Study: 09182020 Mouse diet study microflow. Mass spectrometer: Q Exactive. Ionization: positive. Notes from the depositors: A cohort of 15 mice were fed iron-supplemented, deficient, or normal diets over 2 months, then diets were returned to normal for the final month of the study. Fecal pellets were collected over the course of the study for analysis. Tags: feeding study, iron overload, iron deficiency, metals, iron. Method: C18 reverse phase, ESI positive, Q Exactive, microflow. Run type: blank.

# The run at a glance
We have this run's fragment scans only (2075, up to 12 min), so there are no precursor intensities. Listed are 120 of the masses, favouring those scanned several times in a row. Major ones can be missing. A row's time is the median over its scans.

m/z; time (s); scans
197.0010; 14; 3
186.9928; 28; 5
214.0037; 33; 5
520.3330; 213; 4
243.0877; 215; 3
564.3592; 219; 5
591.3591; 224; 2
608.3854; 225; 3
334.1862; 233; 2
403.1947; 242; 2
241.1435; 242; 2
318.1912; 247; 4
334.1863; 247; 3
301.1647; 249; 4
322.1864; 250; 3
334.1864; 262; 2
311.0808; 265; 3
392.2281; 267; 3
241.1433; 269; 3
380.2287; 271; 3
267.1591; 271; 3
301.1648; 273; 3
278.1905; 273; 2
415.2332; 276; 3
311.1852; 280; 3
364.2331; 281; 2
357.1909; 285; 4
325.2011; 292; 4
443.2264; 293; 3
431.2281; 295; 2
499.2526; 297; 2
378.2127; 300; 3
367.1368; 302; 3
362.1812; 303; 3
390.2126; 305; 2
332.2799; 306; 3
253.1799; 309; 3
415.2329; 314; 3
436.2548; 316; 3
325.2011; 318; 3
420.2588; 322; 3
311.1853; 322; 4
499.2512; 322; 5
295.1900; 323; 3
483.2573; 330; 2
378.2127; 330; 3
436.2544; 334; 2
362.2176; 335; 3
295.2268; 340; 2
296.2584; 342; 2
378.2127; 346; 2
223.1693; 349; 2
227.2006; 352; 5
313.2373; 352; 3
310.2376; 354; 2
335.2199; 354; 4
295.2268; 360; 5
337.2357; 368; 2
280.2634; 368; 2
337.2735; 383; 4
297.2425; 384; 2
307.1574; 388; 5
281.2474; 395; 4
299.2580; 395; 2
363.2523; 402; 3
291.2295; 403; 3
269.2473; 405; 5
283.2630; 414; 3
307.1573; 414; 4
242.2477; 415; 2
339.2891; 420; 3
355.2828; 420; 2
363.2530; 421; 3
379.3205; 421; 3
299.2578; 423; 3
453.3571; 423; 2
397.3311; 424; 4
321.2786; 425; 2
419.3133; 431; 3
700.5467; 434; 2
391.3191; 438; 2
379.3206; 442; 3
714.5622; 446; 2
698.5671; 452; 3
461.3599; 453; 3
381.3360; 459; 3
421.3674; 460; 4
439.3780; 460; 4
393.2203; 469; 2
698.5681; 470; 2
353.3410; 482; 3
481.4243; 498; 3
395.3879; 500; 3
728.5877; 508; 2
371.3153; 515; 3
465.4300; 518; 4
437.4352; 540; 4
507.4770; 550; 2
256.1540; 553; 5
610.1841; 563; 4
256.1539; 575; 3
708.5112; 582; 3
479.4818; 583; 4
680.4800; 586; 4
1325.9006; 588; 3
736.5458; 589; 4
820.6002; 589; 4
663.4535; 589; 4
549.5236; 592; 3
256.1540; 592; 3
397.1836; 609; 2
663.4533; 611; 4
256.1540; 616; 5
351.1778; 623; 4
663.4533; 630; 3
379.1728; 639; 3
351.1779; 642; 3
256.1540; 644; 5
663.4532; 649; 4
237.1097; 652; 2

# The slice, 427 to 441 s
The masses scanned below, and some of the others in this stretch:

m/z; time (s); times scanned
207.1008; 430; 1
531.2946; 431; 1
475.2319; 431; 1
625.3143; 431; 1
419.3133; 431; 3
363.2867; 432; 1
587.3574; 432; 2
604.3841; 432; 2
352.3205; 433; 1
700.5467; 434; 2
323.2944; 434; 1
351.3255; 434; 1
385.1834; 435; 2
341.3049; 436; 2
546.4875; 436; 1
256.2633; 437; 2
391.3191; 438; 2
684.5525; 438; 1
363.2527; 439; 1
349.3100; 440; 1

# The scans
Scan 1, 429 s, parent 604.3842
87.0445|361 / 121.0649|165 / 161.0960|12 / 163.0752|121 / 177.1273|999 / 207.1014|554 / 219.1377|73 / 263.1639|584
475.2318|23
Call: Likely Cc1cc(CCC(=O)OCCOCCOCCOC(=O)CCc2cc(C)c(O)c(C(C)(C)C)c2)cc(C(C)(C)C)c1O (C34H50O8, [M+NH4]+). Estimated probability 0.85. Likely class: Benzene and substituted derivatives.
Peak assignments:
  m/z 87.0445 C4H7O2+
  m/z 121.0649 C8H9O+
  m/z 163.0752 C10H11O2+
  m/z 177.1273 C12H17O+ (*Cc1cc(C)c(O)c(C(C)(C)C)c1)
  m/z 207.1014 C12H15O3+
  m/z 219.1377 C14H19O2+ (*C(=O)CCc1cc(C)c(O)c(C(C)(C)C)c1)
Possible structures for C34H50O8 [M+NH4]+ (probability):
  Cc1cc(CCC(=O)OCCOCCOCCOC(=O)CCc2cc(C)c(O)c(C(C)(C)C)c2)cc(C(C)(C)C)c1O, p=85%
  none of these, p=15%

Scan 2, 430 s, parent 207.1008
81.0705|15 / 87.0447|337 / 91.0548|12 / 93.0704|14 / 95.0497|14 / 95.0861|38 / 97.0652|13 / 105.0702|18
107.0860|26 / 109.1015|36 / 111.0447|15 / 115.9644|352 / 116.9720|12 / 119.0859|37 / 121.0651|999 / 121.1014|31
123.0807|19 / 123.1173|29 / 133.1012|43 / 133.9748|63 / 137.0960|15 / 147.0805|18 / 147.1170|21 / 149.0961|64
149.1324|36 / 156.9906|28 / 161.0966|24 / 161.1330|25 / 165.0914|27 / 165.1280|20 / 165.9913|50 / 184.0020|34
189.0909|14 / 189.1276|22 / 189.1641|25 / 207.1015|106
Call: Ion formula C12H15O3+; adduct and structure open. Estimated probability 1.00.
Peak assignments:
  m/z 87.0447 C4H7O2+
  m/z 121.0651 C8H9O+ (loss of C4H6O2)
  m/z 133.1012 C10H13+ (loss of C2H2O3)
  m/z 149.0961 C10H13O+ (loss of C2H2O2)
  m/z 207.1015 C12H15O3+ (precursor)

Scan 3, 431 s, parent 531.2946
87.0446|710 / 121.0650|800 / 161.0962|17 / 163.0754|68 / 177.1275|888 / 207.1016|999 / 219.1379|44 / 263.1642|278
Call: Likely Cc1cc(CCC(=O)OCCOCCOCCOC(=O)CCc2cc(C)c(O)c(C(C)(C)C)c2)ccc1O (C30H42O8, [M+H]+). Estimated probability 0.72. Likely class: Benzene and substituted derivatives.
Peak assignments:
  m/z 87.0446 C4H7O2+
  m/z 121.0650 C8H9O+ (*Cc1ccc(O)c(C)c1)
  m/z 163.0754 C10H11O2+ (*C(=O)CCc1ccc(O)c(C)c1)
  m/z 177.1275 C12H17O+ (*Cc1cc(C)c(O)c(C(C)(C)C)c1)
  m/z 207.1016 C12H15O3+ (*CCOC(=O)CCc1ccc(O)c(C)c1)
  m/z 219.1379 C14H19O2+ (*C(=O)CCc1cc(C)c(O)c(C(C)(C)C)c1)
  m/z 263.1642 C16H23O3+ (*CCOC(=O)CCc1cc(C)c(O)c(C(C)(C)C)c1)
Possible structures for C30H42O8 [M+H]+ (probability):
  Cc1cc(CCC(=O)OCCOCCOCCOC(=O)CCc2cc(C)c(O)c(C(C)(C)C)c2)ccc1O, p=72%
  none of these, p=28%

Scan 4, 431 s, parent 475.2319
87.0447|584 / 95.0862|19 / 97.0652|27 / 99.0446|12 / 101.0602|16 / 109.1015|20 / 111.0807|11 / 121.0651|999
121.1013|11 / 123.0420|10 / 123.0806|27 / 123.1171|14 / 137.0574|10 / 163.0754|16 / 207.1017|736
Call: Tentative composition C26H35O8+. Estimated probability 0.65.
Peak assignments:
  m/z 87.0447 C4H7O2+
  m/z 121.0651 C8H9O+
  m/z 207.1017 C12H15O3+
Possible structures for C26H34O8 [M+H]+ (probability):
  Cc1cc(CCC(=O)OCCOCCOCCOC(=O)CCc2ccc(O)c(C)c2)ccc1O, p=23%
  COc1ccc(CCC(=O)OCCOCCOCCOC(=O)CCc2ccc(OC)cc2)cc1 (in silico), p=5%
  none of these, p=72%

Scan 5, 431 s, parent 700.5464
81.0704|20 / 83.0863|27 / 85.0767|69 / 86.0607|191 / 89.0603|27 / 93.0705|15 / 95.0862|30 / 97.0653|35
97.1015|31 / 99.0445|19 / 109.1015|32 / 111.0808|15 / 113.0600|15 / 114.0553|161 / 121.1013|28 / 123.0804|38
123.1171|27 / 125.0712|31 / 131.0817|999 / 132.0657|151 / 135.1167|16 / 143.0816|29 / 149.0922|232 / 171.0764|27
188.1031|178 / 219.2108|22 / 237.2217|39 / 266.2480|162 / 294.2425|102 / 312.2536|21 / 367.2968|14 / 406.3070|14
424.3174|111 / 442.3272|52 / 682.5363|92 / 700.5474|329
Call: Fragments with one fitting formula: 149.0922 C5H13N2O3+, 132.0657 C5H10NO3+, 131.0817 C5H11N2O2+, 114.0553 C5H8NO2+, 86.0607 C4H8NO+, 85.0767 C4H9N2+. Formula candidates: C38H74N3O8+ 0.16.

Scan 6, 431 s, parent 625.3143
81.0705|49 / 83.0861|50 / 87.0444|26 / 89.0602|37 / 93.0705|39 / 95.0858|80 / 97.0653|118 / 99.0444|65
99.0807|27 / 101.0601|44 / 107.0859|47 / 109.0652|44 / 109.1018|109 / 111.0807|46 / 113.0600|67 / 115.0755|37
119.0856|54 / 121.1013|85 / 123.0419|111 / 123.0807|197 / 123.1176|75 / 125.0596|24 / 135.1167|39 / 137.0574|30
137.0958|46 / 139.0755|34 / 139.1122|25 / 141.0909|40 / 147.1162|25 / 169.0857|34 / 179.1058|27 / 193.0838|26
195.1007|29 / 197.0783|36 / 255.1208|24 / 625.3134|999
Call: Comes out with scan 1, and the two masses fit one molecule, C34H50O8, as [M+NH4]+ there and [M+K]+ here. Tentatively Cc1cc(CCC(=O)OCCOCCOCCOC(=O)CCc2cc(C)c(O)c(C(C)(C)C)c2)cc(C(C)(C)C)c1O (C34H50O8, [M+K]+). Another ion of the same compound would help confirm this. Estimated probability 0.65.
Peak assignments:
  m/z 81.0705 C6H9+
  m/z 83.0861 C6H11+
  m/z 87.0444 C4H7O2+
  m/z 93.0705 C7H9+
  m/z 95.0858 C7H11+
  m/z 97.0653 C6H9O+
  m/z 99.0444 C5H7O2+
  m/z 99.0807 C6H11O+
  m/z 101.0601 C5H9O2+
  m/z 107.0859 C8H11+
  m/z 109.0652 C7H9O+
  m/z 109.1018 C8H13+
  m/z 111.0807 C7H11O+
  m/z 113.0600 C6H9O2+
  m/z 115.0755 C6H11O2+
  m/z 119.0856 C9H11+
  m/z 125.0596 C7H9O2+
  m/z 139.0755 C8H11O2+
  m/z 139.1122 C9H15O+
  m/z 141.0909 C8H13O2+
  m/z 169.0857 C9H13O3+
  m/z 625.3134 C34H50KO8+ (precursor)

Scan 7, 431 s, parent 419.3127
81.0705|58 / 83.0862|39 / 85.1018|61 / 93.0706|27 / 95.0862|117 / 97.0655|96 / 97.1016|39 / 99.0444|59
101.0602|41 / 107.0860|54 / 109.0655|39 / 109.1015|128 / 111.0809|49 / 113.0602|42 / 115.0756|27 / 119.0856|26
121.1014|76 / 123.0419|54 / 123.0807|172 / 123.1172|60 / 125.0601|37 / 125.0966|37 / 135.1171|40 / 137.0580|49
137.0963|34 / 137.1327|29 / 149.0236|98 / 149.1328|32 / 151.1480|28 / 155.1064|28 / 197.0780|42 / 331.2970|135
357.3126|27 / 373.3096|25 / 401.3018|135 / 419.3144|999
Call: C24H44NaO4+; most likely C24H44O4 as [M+Na]+. No structure assigned. Estimated probability 0.94.
Peak assignments:
  m/z 81.0705 C6H9+
  m/z 83.0862 C6H11+
  m/z 85.1018 C6H13+
  m/z 93.0706 C7H9+
  m/z 95.0862 C7H11+
  m/z 97.0655 C6H9O+
  m/z 97.1016 C7H13+
  m/z 99.0444 C5H7O2+
  m/z 101.0602 C5H9O2+
  m/z 107.0860 C8H11+
  m/z 109.0655 C7H9O+
  m/z 109.1015 C8H13+
  m/z 111.0809 C7H11O+
  m/z 113.0602 C6H9O2+
  m/z 115.0756 C6H11O2+
  m/z 119.0856 C9H11+
  m/z 125.0601 C7H9O2+
  m/z 137.0580 C6H10NaO2+
  m/z 137.1327 C10H17+
  m/z 149.1328 C11H17+
  m/z 151.1480 C11H19+
  m/z 155.1064 C9H15O2+
  m/z 331.2970 C21H40NaO+ (loss of C3H4O3)
  m/z 357.3126 C23H42NaO+ (loss of CH2O3)
  m/z 373.3096 C23H42NaO2+ (loss of CH2O2)
  m/z 419.3144 C24H44NaO4+ (precursor)

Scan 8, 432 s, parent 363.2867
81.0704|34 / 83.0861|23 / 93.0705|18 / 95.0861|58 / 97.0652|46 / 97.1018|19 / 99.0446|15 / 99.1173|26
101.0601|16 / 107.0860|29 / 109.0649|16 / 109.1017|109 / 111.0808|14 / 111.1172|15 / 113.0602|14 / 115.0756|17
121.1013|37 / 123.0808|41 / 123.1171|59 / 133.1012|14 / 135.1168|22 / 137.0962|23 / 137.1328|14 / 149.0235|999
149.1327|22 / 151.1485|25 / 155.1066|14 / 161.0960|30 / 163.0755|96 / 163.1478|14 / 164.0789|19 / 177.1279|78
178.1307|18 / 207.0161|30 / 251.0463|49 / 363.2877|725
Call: Tentative composition C21H40NaO3+. Another ion of the same compound would help confirm this.

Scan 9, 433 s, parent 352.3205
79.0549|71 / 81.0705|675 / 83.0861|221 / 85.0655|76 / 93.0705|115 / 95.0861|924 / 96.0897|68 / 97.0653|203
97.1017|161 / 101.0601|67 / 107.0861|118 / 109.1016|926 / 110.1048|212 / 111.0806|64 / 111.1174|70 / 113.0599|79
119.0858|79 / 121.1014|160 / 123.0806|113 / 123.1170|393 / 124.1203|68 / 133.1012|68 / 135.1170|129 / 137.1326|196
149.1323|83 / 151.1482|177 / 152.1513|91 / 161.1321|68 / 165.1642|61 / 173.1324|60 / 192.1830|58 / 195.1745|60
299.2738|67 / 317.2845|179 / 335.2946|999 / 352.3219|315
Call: A weak lead: FA 22:3, C22H38O2, [M+NH4]+. Estimated probability 0.54.
Peak assignments:
  m/z 79.0549 C6H7+
  m/z 81.0705 C6H9+
  m/z 83.0861 C6H11+
  m/z 85.0655 C5H9O+
  m/z 93.0705 C7H9+
  m/z 95.0861 C7H11+
  m/z 97.0653 C6H9O+
  m/z 97.1017 C7H13+
  m/z 101.0601 C5H9O2+
  m/z 107.0861 C8H11+
  m/z 109.1016 C8H13+
  m/z 111.0806 C7H11O+
  m/z 111.1174 C8H15+
  m/z 113.0599 C6H9O2+
  m/z 119.0858 C9H11+
  m/z 133.1012 C10H13+
  m/z 137.1326 C10H17+
  m/z 149.1323 C11H17+
  m/z 151.1482 C11H19+
  m/z 161.1321 C12H17+
  m/z 165.1642 C12H21+
  m/z 173.1324 C13H17+
  m/z 195.1745 C13H23O+
  m/z 299.2738 C22H35+ (loss of 2 H2O + NH3)
  m/z 317.2845 C22H37O+ (loss of H2O + NH3)
  m/z 335.2946 C22H39O2+ (loss of NH3)
  m/z 352.3219 C22H42NO2+ (precursor)

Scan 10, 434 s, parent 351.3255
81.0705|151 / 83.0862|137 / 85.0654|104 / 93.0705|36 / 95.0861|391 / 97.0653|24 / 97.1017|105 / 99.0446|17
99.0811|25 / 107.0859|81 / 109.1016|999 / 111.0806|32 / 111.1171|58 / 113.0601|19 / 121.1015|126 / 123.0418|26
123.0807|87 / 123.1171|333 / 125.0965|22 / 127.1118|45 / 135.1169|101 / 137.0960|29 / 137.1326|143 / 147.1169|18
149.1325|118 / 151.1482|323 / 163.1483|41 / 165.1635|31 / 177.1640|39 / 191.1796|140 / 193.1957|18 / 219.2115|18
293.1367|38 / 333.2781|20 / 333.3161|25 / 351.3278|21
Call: C23H43O2+; most likely C23H42O2 as [M+H]+. No structure assigned. Estimated probability 0.76.
Peak assignments:
  m/z 81.0705 C6H9+
  m/z 83.0862 C6H11+
  m/z 85.0654 C5H9O+
  m/z 95.0861 C7H11+
  m/z 97.1017 C7H13+
  m/z 107.0859 C8H11+
  m/z 109.1016 C8H13+
  m/z 111.1171 C8H15+
  m/z 127.1118 C8H15O+
  m/z 137.1326 C10H17+
  m/z 149.1325 C11H17+
  m/z 151.1482 C11H19+
  m/z 163.1483 C12H19+
  m/z 191.1796 C14H23+
  m/z 351.3278 C23H43O2+ (precursor)

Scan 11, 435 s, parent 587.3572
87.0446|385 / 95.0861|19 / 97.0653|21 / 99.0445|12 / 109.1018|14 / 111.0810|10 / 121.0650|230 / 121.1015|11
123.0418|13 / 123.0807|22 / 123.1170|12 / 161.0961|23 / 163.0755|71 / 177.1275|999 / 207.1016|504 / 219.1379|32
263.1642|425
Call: Comes out with scan 1, and the two masses fit one molecule, C34H50O8, as [M+NH4]+ there and [M+H]+ here. C34H50O8, [M+H]+, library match (level 2). SMILES C(COCCOCCOC(=O)CCc1cc(C)c(O)c(C(C)(C)C)c1)OC(=O)CCc1cc(C)c(O)c(C(C)(C)C)c1.
Peak assignments:
  m/z 87.0446 C4H7O2+
  m/z 121.0650 C8H9O+
  m/z 163.0755 C10H11O2+
  m/z 177.1275 C12H17O+ (*Cc1cc(C)c(O)c(C(C)(C)C)c1)
  m/z 207.1016 C12H15O3+
  m/z 219.1379 C14H19O2+ (*C(=O)CCc1cc(C)c(O)c(C(C)(C)C)c1)
  m/z 263.1642 C16H23O3+ (*CCOC(=O)CCc1cc(C)c(O)c(C(C)(C)C)c1)

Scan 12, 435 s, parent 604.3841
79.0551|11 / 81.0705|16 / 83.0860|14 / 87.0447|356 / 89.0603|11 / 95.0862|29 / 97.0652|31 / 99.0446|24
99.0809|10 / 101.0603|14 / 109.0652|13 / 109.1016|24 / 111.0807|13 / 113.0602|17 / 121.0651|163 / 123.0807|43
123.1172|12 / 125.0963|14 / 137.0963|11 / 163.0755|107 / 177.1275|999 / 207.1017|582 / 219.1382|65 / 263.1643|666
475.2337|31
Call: Likely Cc1cc(CCC(=O)OCCOCCOCCOC(=O)CCc2cc(C)c(O)c(C(C)(C)C)c2)cc(C(C)(C)C)c1O (C34H50O8, [M+NH4]+). Estimated probability 0.84. Likely class: Benzene and substituted derivatives.
Peak assignments:
  m/z 87.0447 C4H7O2+
  m/z 121.0651 C8H9O+
  m/z 163.0755 C10H11O2+
  m/z 177.1275 C12H17O+ (*Cc1cc(C)c(O)c(C(C)(C)C)c1)
  m/z 207.1017 C12H15O3+
  m/z 219.1382 C14H19O2+ (*C(=O)CCc1cc(C)c(O)c(C(C)(C)C)c1)
  m/z 263.1643 C16H23O3+ (*CCOC(=O)CCc1cc(C)c(O)c(C(C)(C)C)c1)
Possible structures for C34H50O8 [M+NH4]+ (probability):
  Cc1cc(CCC(=O)OCCOCCOCCOC(=O)CCc2cc(C)c(O)c(C(C)(C)C)c2)cc(C(C)(C)C)c1O, p=84%
  none of these, p=16%

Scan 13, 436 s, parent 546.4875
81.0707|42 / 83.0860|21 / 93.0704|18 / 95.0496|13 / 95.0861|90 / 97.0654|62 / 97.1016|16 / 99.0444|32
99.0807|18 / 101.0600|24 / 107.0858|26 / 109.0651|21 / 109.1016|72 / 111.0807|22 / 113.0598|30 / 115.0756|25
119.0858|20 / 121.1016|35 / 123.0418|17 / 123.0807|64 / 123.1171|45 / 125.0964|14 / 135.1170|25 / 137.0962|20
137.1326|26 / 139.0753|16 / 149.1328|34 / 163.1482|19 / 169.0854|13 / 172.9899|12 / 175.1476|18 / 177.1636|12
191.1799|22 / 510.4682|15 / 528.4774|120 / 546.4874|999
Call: Tentative composition C35H64NO3+. Estimated probability 0.84.
Peak assignments:
  m/z 81.0707 C6H9+
  m/z 83.0860 C6H11+
  m/z 93.0704 C7H9+
  m/z 95.0496 C6H7O+
  m/z 95.0861 C7H11+
  m/z 97.0654 C6H9O+
  m/z 97.1016 C7H13+
  m/z 99.0444 C5H7O2+
  m/z 99.0807 C6H11O+
  m/z 101.0600 C5H9O2+
  m/z 107.0858 C8H11+
  m/z 109.0651 C7H9O+
  m/z 109.1016 C8H13+
  m/z 111.0807 C7H11O+
  m/z 113.0598 C6H9O2+
  m/z 115.0756 C6H11O2+
  m/z 119.0858 C9H11+
  m/z 137.1326 C10H17+
  m/z 139.0753 C8H11O2+
  m/z 149.1328 C11H17+
  m/z 163.1482 C12H19+
  m/z 177.1636 C13H21+
  m/z 191.1799 C14H23+
  m/z 510.4682 C35H60NO+ (loss of 2 H2O)
  m/z 528.4774 C35H62NO2+ (loss of H2O)
  m/z 546.4874 C35H64NO3+ (precursor)

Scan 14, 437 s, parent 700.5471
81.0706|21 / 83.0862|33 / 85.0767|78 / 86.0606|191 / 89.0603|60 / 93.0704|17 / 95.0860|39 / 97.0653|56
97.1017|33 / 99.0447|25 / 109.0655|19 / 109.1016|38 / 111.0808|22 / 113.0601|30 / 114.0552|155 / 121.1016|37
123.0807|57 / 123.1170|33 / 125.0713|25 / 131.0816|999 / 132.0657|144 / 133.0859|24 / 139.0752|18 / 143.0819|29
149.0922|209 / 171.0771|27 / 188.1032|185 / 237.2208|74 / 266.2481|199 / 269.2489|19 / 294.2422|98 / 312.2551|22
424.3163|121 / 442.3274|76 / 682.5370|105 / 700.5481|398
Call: Mass differences fit H2O to 682.5370. Fragments with one fitting formula: 149.0922 C5H13N2O3+, 132.0657 C5H10NO3+, 131.0816 C5H11N2O2+, 114.0552 C5H8NO2+, 97.0653 C6H9O+, 89.0603 C4H9O2+, 86.0606 C4H8NO+, 85.0767 C4H9N2+. Formula candidates: C38H74N3O8+ 0.15.

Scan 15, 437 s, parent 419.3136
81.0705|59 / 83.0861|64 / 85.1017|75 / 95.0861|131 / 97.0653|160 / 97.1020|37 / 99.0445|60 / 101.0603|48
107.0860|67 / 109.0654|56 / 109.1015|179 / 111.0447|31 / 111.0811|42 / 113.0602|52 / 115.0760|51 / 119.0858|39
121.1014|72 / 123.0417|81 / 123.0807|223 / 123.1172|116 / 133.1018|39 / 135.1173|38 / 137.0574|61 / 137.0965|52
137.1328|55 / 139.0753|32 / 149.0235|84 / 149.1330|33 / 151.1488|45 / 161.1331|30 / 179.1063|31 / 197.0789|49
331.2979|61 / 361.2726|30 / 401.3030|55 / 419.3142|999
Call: C24H44NaO4+; most likely C24H44O4 as [M+Na]+. No structure assigned. Estimated probability 0.93.
Peak assignments:
  m/z 81.0705 C6H9+
  m/z 83.0861 C6H11+
  m/z 85.1017 C6H13+
  m/z 95.0861 C7H11+
  m/z 97.0653 C6H9O+
  m/z 97.1020 C7H13+
  m/z 99.0445 C5H7O2+
  m/z 101.0603 C5H9O2+
  m/z 107.0860 C8H11+
  m/z 109.0654 C7H9O+
  m/z 109.1015 C8H13+
  m/z 111.0447 C6H7O2+
  m/z 111.0811 C7H11O+
  m/z 113.0602 C6H9O2+
  m/z 115.0760 C6H11O2+
  m/z 119.0858 C9H11+
  m/z 133.1018 C10H13+
  m/z 137.0574 C6H10NaO2+
  m/z 137.1328 C10H17+
  m/z 139.0753 C8H11O2+
  m/z 149.1330 C11H17+
  m/z 151.1488 C11H19+
  m/z 161.1331 C12H17+
  m/z 179.1063 C11H15O2+
  m/z 197.0789 C8H14NaO4+
  m/z 331.2979 C21H40NaO+ (loss of C3H4O3)
  m/z 361.2726 C21H38NaO3+ (loss of C3H6O)
  m/z 401.3030 C24H42NaO3+ (loss of H2O)
  m/z 419.3142 C24H44NaO4+ (precursor)

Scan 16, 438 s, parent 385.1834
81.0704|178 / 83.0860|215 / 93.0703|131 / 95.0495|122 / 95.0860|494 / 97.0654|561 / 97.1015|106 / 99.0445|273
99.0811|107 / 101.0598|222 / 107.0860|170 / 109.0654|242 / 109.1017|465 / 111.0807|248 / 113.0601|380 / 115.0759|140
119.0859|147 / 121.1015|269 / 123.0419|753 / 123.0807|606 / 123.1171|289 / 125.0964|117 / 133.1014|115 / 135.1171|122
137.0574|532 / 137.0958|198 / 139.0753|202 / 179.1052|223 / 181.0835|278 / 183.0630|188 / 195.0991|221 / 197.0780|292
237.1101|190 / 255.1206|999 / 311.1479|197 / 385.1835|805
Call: Tentative composition C17H30NaO8+. Another ion of the same compound would help confirm this. Estimated probability 0.67.
Peak assignments:
  m/z 81.0704 C6H9+
  m/z 83.0860 C6H11+
  m/z 93.0703 C7H9+
  m/z 95.0495 C6H7O+
  m/z 95.0860 C7H11+
  m/z 97.0654 C6H9O+
  m/z 97.1015 C7H13+
  m/z 99.0445 C5H7O2+
  m/z 99.0811 C6H11O+
  m/z 101.0598 C5H9O2+
  m/z 107.0860 C8H11+
  m/z 109.0654 C7H9O+
  m/z 109.1017 C8H13+
  m/z 111.0807 C7H11O+
  m/z 113.0601 C6H9O2+
  m/z 115.0759 C6H11O2+
  m/z 119.0859 C9H11+
  m/z 133.1014 C10H13+
  m/z 137.0574 C6H10NaO2+
  m/z 139.0753 C8H11O2+
  m/z 179.1052 C9H16NaO2+
  m/z 181.0835 C8H14NaO3+
  m/z 183.0630 C7H12NaO4+
  m/z 195.0991 C9H16NaO3+
  m/z 237.1101 C11H18NaO4+
  m/z 255.1206 C11H20NaO5+
  m/z 311.1479 C14H24NaO6+ (loss of C3H6O2)
  m/z 385.1835 C17H30NaO8+ (precursor)

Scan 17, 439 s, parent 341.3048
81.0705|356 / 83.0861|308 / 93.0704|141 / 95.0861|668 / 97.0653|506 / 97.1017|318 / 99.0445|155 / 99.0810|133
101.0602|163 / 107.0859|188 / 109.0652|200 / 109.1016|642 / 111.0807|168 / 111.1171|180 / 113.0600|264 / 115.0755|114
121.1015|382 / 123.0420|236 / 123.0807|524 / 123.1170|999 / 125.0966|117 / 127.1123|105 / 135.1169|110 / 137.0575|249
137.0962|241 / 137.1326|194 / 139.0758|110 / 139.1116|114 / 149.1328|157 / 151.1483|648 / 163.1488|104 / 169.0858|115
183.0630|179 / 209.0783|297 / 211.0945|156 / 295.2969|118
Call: Ion formula C21H41O3+; adduct and structure open. Estimated probability 0.98.
Peak assignments:
  m/z 81.0705 C6H9+
  m/z 83.0861 C6H11+
  m/z 93.0704 C7H9+
  m/z 95.0861 C7H11+
  m/z 97.0653 C6H9O+
  m/z 97.1017 C7H13+
  m/z 99.0445 C5H7O2+
  m/z 99.0810 C6H11O+
  m/z 101.0602 C5H9O2+
  m/z 107.0859 C8H11+
  m/z 109.0652 C7H9O+
  m/z 109.1016 C8H13+
  m/z 111.0807 C7H11O+
  m/z 111.1171 C8H15+
  m/z 113.0600 C6H9O2+
  m/z 115.0755 C6H11O2+
  m/z 127.1123 C8H15O+
  m/z 137.1326 C10H17+
  m/z 139.0758 C8H11O2+
  m/z 139.1116 C9H15O+
  m/z 149.1328 C11H17+
  m/z 151.1483 C11H19+
  m/z 163.1488 C12H19+

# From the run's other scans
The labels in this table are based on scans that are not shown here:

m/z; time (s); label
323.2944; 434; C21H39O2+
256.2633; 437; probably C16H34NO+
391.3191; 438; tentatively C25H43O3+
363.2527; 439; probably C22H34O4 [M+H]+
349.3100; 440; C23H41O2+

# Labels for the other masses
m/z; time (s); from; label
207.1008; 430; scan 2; C12H15O3+
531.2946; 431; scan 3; likely Cc1cc(CCC(=O)OCCOCCOCCOC(=O)CCc2cc(C)c(O)c(C(C)(C)C)c2)ccc1O, C30H42O8 [M+H]+, usually a lab contaminant
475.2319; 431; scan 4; tentatively C26H35O8+
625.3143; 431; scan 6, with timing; probably [M+K]+ of the molecule that gives 587.3574 (C34H50O8), usually a lab contaminant
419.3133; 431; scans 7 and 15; probably C24H44O4 [M+Na]+
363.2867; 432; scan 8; tentatively C21H40NaO3+
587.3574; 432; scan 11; putatively Cc1cc(CCC(=O)OCCOCCOCCOC(=O)CCc2cc(C)c(O)c(C(C)(C)C)c2)cc(C(C)(C)C)c1O, C34H50O8 [M+H]+, usually a lab contaminant
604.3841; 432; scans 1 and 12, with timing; probably [M+NH4]+ of the molecule that gives 587.3574 (C34H50O8), usually a lab contaminant
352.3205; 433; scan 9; tentatively FA 22:3, C22H38O2 [M+NH4]+
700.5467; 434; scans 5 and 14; unlabelled
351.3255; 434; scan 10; probably C23H42O2 [M+H]+
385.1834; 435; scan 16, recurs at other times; tentatively C17H30NaO8+ (perhaps background, or a peak's tail)
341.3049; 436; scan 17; C21H41O3+
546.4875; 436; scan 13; tentatively C35H64NO3+
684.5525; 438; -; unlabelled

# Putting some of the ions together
- At 432 s, 3 masses probably come from one molecule, putatively Cc1cc(CCC(=O)OCCOCCOCCOC(=O)CCc2cc(C)c(O)c(C(C)(C)C)c2)cc(C(C)(C)C)c1O (C34H50O8), usually a lab contaminant: 587.3574 [M+H]+, 604.3841 [M+NH4]+ and 625.3143 [M+K]+.